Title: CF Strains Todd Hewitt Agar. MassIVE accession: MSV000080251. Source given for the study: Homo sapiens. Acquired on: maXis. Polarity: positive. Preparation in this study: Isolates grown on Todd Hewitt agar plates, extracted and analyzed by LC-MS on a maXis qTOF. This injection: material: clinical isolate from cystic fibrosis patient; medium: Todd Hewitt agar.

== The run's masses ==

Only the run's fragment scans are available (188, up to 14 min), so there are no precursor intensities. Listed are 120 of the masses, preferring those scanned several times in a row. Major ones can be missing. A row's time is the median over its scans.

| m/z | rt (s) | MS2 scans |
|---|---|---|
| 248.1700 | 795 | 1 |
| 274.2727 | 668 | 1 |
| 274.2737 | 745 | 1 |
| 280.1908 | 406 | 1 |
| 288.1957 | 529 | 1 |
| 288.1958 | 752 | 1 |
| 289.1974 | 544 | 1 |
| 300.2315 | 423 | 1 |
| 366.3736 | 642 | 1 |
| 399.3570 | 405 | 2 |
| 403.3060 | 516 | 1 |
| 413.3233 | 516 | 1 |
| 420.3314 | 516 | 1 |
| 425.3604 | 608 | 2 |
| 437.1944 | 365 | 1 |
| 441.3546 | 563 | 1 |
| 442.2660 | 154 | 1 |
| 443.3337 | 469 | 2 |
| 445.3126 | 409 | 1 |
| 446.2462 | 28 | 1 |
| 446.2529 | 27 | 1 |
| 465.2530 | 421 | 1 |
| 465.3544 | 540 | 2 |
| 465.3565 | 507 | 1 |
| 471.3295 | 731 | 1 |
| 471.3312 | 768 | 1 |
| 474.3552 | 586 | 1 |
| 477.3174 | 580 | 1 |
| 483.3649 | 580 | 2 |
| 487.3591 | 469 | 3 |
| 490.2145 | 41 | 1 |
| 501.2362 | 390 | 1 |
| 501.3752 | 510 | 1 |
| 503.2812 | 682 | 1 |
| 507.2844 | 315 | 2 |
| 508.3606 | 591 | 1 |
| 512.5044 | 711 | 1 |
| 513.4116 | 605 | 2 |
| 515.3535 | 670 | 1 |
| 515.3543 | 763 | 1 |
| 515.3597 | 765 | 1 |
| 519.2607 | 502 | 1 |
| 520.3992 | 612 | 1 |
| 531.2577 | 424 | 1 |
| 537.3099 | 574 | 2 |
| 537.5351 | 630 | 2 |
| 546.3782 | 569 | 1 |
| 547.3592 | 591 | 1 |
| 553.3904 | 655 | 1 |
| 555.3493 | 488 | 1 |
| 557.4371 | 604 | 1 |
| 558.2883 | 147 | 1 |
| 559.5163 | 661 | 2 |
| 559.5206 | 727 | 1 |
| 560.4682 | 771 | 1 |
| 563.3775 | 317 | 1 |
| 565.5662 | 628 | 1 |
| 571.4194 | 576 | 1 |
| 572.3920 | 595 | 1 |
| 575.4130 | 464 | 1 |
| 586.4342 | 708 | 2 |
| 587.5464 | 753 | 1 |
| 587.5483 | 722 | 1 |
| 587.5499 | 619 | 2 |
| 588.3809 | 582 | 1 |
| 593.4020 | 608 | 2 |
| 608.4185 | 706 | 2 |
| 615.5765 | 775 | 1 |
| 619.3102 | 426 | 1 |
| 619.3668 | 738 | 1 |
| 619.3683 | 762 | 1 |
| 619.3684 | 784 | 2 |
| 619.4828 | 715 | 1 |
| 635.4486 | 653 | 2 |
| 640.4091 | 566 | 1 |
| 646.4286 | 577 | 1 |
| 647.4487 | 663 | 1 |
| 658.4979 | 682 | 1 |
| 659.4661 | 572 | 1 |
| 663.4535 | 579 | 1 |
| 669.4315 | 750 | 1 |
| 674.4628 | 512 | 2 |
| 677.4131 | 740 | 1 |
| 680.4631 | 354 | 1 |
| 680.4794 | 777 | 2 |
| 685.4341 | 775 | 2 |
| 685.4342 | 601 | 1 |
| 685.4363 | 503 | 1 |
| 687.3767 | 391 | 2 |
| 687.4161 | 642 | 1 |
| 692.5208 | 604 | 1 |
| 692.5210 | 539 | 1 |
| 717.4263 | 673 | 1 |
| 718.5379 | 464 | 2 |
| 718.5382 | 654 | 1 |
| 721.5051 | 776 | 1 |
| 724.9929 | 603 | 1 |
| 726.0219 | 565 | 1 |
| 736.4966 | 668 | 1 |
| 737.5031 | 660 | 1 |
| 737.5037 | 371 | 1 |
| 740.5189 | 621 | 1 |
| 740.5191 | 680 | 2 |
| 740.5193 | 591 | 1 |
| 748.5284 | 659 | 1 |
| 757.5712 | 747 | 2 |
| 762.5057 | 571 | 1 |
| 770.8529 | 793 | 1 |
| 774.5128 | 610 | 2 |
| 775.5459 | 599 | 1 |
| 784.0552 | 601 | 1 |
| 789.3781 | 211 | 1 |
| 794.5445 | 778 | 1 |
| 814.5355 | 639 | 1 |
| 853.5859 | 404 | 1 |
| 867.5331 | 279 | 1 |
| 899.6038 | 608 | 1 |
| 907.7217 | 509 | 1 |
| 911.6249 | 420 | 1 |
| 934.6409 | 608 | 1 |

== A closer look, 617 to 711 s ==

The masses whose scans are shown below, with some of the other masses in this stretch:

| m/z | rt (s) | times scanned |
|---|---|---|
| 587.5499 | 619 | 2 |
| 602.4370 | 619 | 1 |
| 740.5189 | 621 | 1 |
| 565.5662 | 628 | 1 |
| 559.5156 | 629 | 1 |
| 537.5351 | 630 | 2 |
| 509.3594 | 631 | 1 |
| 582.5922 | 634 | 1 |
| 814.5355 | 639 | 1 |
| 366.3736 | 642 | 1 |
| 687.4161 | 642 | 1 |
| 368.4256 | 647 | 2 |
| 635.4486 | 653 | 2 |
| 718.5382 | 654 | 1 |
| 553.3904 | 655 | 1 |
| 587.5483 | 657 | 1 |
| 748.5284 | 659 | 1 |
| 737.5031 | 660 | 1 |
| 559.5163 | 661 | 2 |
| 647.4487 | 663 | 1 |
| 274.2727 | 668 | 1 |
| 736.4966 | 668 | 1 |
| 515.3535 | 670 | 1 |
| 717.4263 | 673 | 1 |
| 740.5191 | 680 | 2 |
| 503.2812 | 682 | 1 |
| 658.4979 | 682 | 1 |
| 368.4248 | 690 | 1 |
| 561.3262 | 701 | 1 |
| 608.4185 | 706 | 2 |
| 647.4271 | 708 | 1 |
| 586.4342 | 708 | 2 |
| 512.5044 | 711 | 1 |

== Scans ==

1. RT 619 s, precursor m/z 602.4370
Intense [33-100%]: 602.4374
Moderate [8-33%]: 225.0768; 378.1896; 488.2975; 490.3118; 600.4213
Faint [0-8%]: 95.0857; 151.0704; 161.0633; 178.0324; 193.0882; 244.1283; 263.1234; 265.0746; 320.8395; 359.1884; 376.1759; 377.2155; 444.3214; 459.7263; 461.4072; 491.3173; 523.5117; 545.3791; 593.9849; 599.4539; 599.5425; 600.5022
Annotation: Tentative composition C34H61NNaO6+. A better scan would help confirm this. Confidence 0.71.
Peaks: m/z 602.4374 C34H61NNaO6+ precursor | m/z 545.3791 C31H54NaO6+ loss of C3H7N | m/z 490.3118 C26H45NNaO6+ | m/z 488.2975 C26H43NNaO6+ | m/z 378.1896 C18H29NNaO6+ | m/z 263.1234 C13H20NaO4+ | m/z 244.1283 C13H19NNaO2+ | m/z 225.0768 C11H13O5+ | m/z 178.0324 C3H9NNaO6+ | m/z 95.0857 C7H11+

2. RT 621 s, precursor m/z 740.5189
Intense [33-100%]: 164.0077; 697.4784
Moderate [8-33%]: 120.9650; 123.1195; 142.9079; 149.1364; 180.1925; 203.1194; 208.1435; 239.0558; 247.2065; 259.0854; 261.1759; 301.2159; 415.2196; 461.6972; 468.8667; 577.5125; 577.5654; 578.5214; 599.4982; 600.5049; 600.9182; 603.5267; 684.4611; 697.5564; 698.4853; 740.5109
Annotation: C39H76NNaO8P+; most likely C39H76NO8P as [M+Na]+. No structure assigned. Confidence 0.74.
Peaks: m/z 740.5109 C39H76NNaO8P+ precursor | m/z 697.4784 C37H71NaO8P+ loss of C2H5N | m/z 599.4982 C37H68NaO4+ | m/z 301.2159 C20H29O2+ | m/z 247.2065 C17H27O+ | m/z 164.0077 C2H8NNaO4P+

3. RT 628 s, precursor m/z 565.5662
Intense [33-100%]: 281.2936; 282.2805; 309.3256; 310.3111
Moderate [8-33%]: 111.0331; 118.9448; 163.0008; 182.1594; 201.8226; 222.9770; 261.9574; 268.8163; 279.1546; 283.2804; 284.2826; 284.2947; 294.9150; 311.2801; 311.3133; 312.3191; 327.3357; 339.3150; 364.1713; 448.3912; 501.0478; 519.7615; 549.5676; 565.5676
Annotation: [M+H]+ of C36H72N2O2; a weak lead is N-[2-(hexadecanoylamino)ethyl]octadecanamide, CCCCCCCCCCCCCCCCCC(=O)NCCNC(=O)CCCCCCCCCCCCCCC or something close to it. Confidence 0.68.
Peaks: m/z 565.5676 C36H73N2O2+ precursor | m/z 327.3357 C20H43N2O+ | m/z 310.3111 C20H40NO+ | m/z 309.3256 C20H41N2+ | m/z 284.2947 C18H38NO+ | m/z 282.2805 C18H36NO+ | m/z 281.2936 C18H37N2+

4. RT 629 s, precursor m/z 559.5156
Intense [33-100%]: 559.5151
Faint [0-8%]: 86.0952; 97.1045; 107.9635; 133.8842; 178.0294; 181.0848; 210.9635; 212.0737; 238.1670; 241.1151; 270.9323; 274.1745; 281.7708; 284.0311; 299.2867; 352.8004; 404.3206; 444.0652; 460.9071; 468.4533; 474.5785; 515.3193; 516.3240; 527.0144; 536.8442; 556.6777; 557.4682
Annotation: Tentative composition C34H68N2NaO2+. This ion alone may not settle the call.

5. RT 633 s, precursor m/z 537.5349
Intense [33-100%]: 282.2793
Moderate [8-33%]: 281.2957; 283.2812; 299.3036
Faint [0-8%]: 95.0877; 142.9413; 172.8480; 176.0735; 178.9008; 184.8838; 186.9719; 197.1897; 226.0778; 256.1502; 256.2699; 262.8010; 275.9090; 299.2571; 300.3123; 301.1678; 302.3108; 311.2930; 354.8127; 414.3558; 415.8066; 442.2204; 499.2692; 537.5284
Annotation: [M+H]+ of C34H68N2O2; a weak lead is N-[2-(hexadecanoylamino)ethyl]hexadecanamide, CCCCCCCCCCCCCCCC(=O)NCCNC(=O)CCCCCCCCCCCCCCC or something close to it. Confidence 0.63.
Peaks: m/z 537.5284 C34H69N2O2+ precursor | m/z 311.2930 C20H39O2+ | m/z 299.3036 C18H39N2O+ | m/z 282.2793 C18H36NO+ | m/z 281.2957 C18H37N2+

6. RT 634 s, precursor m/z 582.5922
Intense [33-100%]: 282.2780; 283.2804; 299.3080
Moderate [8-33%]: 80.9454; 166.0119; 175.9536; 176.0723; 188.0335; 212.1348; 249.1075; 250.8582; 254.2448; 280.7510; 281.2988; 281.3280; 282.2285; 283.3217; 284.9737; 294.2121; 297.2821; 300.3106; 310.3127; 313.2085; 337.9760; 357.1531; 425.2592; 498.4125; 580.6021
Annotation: Composition C36H76N3O2+; not identified further. This ion alone may not settle the call. Much of the strong signal is not assigned to this ion.

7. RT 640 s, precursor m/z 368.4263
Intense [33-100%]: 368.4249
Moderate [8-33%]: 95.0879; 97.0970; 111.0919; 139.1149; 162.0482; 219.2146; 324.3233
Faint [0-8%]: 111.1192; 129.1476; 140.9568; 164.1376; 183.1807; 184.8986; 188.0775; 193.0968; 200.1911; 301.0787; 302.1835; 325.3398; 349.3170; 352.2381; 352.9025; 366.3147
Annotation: Tentative composition C25H54N+. A better scan would help confirm this.

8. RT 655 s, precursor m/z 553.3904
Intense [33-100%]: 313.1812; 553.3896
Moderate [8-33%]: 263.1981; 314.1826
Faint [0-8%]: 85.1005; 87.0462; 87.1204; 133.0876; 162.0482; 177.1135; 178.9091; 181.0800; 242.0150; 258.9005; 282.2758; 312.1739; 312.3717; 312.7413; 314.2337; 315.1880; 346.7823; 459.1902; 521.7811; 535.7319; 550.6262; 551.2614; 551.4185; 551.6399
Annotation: Tentative composition C30H58NaO5S+. Confidence 0.67.
Chance of each structure for C30H58O5S [M+Na]+: Didodecyl 3,3'-sulphinylbispropionate, CCCCCCCCCCCCOC(=O)CC[S+]([O-])CCC(=O)OCCCCCCCCCCCC: 0.35 | something else: 0.65

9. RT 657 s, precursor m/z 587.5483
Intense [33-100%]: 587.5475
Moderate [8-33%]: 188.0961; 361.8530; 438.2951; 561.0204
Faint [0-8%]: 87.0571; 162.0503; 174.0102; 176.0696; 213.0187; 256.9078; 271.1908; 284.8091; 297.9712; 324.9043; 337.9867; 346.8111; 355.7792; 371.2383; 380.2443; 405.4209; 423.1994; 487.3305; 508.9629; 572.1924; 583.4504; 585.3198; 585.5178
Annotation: Tentative composition C36H72N2NaO2+. This ion alone may not settle the call.

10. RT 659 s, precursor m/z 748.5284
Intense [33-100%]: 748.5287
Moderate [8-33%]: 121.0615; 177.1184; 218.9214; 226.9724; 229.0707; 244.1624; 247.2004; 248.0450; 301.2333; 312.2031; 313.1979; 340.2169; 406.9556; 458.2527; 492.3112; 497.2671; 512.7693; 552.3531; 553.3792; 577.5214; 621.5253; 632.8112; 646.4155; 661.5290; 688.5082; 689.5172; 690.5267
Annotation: Tentative composition C41H75NNaO9+. This ion alone may not settle the call. Confidence 0.63.
Peaks: m/z 748.5287 C41H75NNaO9+ precursor | m/z 688.5082 C39H71NNaO7+ loss of C2H4O2 | m/z 621.5253 C35H73O8+ | m/z 497.2671 C24H42NaO9+ | m/z 312.2031 C13H30NO7+ | m/z 247.2004 C15H28NaO+ | m/z 229.0707 C10H13O6+ | m/z 121.0615 C6H10NaO+

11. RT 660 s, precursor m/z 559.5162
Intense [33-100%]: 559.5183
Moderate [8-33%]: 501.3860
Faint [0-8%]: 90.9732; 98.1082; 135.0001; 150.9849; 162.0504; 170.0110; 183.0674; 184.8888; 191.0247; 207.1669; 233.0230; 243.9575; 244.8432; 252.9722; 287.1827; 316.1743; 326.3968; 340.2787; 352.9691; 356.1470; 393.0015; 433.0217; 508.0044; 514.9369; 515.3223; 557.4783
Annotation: Tentative composition C34H68N2NaO2+. This ion alone may not settle the call.

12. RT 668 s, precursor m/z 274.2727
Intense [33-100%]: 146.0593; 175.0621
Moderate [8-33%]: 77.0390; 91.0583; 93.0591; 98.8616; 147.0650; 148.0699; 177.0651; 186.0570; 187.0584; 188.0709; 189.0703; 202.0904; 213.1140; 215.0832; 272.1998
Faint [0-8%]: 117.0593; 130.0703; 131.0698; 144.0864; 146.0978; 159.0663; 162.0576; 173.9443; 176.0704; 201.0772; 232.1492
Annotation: Tentative composition C16H36NO2+. A better scan would help confirm this. Much of the strong signal is not assigned to this ion.

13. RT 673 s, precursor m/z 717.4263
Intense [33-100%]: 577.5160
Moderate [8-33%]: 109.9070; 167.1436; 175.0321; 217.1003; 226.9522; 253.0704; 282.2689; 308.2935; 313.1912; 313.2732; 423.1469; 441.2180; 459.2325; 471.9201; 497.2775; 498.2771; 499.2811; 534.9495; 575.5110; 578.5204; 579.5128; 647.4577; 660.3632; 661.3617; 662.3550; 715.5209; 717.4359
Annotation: Neutral losses: C4H8 to 661.3617. By mass alone: 167.1436 C11H19O+.

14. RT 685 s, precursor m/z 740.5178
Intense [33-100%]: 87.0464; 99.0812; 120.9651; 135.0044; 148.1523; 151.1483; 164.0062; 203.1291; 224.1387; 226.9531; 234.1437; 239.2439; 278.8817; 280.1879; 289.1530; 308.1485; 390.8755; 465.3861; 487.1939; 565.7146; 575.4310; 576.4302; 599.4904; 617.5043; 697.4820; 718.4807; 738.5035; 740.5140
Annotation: Tentatively the lipid PE 34:1 (C39H76NO8P, [M+Na]+). A better scan would help confirm this. Confidence 0.69.
Peaks: m/z 740.5140 C39H76NNaO8P+ precursor | m/z 234.1437 C12H21NNaO2+ | m/z 151.1483 C11H19+ | m/z 135.0044 C5H4NaO3+ | m/z 99.0812 C6H11O+

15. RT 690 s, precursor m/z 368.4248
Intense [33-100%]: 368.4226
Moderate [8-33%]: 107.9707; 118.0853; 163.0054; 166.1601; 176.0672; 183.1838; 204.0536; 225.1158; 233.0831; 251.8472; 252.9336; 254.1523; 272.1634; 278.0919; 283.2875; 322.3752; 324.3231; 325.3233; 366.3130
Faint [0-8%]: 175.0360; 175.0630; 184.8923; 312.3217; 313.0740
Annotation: Tentative composition C25H54N+. A better scan would help confirm this. Much of the strong signal is not assigned to this ion.

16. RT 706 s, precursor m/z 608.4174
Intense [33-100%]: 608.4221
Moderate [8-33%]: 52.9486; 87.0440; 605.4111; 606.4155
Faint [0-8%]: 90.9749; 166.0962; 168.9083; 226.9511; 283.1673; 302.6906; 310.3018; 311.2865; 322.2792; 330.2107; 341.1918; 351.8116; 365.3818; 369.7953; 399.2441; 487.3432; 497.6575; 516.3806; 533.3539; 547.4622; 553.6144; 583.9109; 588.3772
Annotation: Tentative composition C38H55N3NaO2+. This ion alone may not settle the call.

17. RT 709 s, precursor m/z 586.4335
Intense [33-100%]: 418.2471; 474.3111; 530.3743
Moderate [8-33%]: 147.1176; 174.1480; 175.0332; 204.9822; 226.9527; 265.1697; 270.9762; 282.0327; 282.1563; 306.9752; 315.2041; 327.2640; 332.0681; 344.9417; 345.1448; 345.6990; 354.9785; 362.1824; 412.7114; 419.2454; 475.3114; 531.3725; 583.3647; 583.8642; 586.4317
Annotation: Tentative composition C36H61NO3P+. A better scan would help confirm this.

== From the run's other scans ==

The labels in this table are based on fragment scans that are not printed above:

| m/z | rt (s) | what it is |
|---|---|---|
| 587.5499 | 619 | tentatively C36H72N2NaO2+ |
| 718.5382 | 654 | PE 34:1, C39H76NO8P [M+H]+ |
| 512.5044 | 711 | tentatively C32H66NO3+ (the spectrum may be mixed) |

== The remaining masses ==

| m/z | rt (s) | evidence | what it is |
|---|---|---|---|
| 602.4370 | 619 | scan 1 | tentatively C34H61NNaO6+ |
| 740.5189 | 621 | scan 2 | probably C39H76NO8P [M+Na]+ |
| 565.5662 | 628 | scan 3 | tentatively N-[2-(hexadecanoylamino)ethyl]octadecanamide or an isomer, C36H72N2O2 [M+H]+, usually a lab contaminant |
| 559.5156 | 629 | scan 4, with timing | probably [M+Na]+ of the molecule that gives 537.5351 (tentatively N-[2-(hexadecanoylamino)ethyl]hexadecanamide or an isomer), usually a lab contaminant |
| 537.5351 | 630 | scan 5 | tentatively N-[2-(hexadecanoylamino)ethyl]hexadecanamide or an isomer, C34H68N2O2 [M+H]+, usually a lab contaminant |
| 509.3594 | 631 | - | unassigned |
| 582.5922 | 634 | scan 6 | probably C36H76N3O2+ (the spectrum may be mixed) |
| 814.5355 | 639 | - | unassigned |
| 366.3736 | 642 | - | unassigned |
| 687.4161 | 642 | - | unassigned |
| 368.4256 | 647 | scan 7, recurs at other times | tentatively C25H54N+ (perhaps background, or a peak's tail) |
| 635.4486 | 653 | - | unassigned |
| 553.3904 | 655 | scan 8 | tentatively C30H58NaO5S+ |
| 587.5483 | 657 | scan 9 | tentatively C36H72N2NaO2+ |
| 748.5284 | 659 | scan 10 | tentatively C41H75NNaO9+ |
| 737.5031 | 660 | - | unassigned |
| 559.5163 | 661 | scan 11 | tentatively C34H68N2NaO2+ |
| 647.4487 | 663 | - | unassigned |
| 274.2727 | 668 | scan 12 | tentatively C16H36NO2+ (the spectrum may be mixed) |
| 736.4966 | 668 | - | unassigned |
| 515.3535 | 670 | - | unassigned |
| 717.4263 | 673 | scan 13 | unassigned |
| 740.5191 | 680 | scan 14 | tentatively PE 34:1, C39H76NO8P [M+Na]+ |
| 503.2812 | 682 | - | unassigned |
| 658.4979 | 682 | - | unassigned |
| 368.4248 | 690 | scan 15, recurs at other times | tentatively C25H54N+ (the spectrum may be mixed) (perhaps background, or a peak's tail) |
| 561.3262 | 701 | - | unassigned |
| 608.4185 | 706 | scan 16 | tentatively C38H55N3NaO2+ |
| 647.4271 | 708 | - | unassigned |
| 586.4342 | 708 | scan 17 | tentatively C36H61NO3P+ |

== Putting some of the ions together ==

- At 630 s, 2 masses probably come from one molecule, tentatively N-[2-(hexadecanoylamino)ethyl]hexadecanamide or an isomer (C34H68N2O2), usually a lab contaminant: 537.5351 [M+H]+ and 559.5156 [M+Na]+.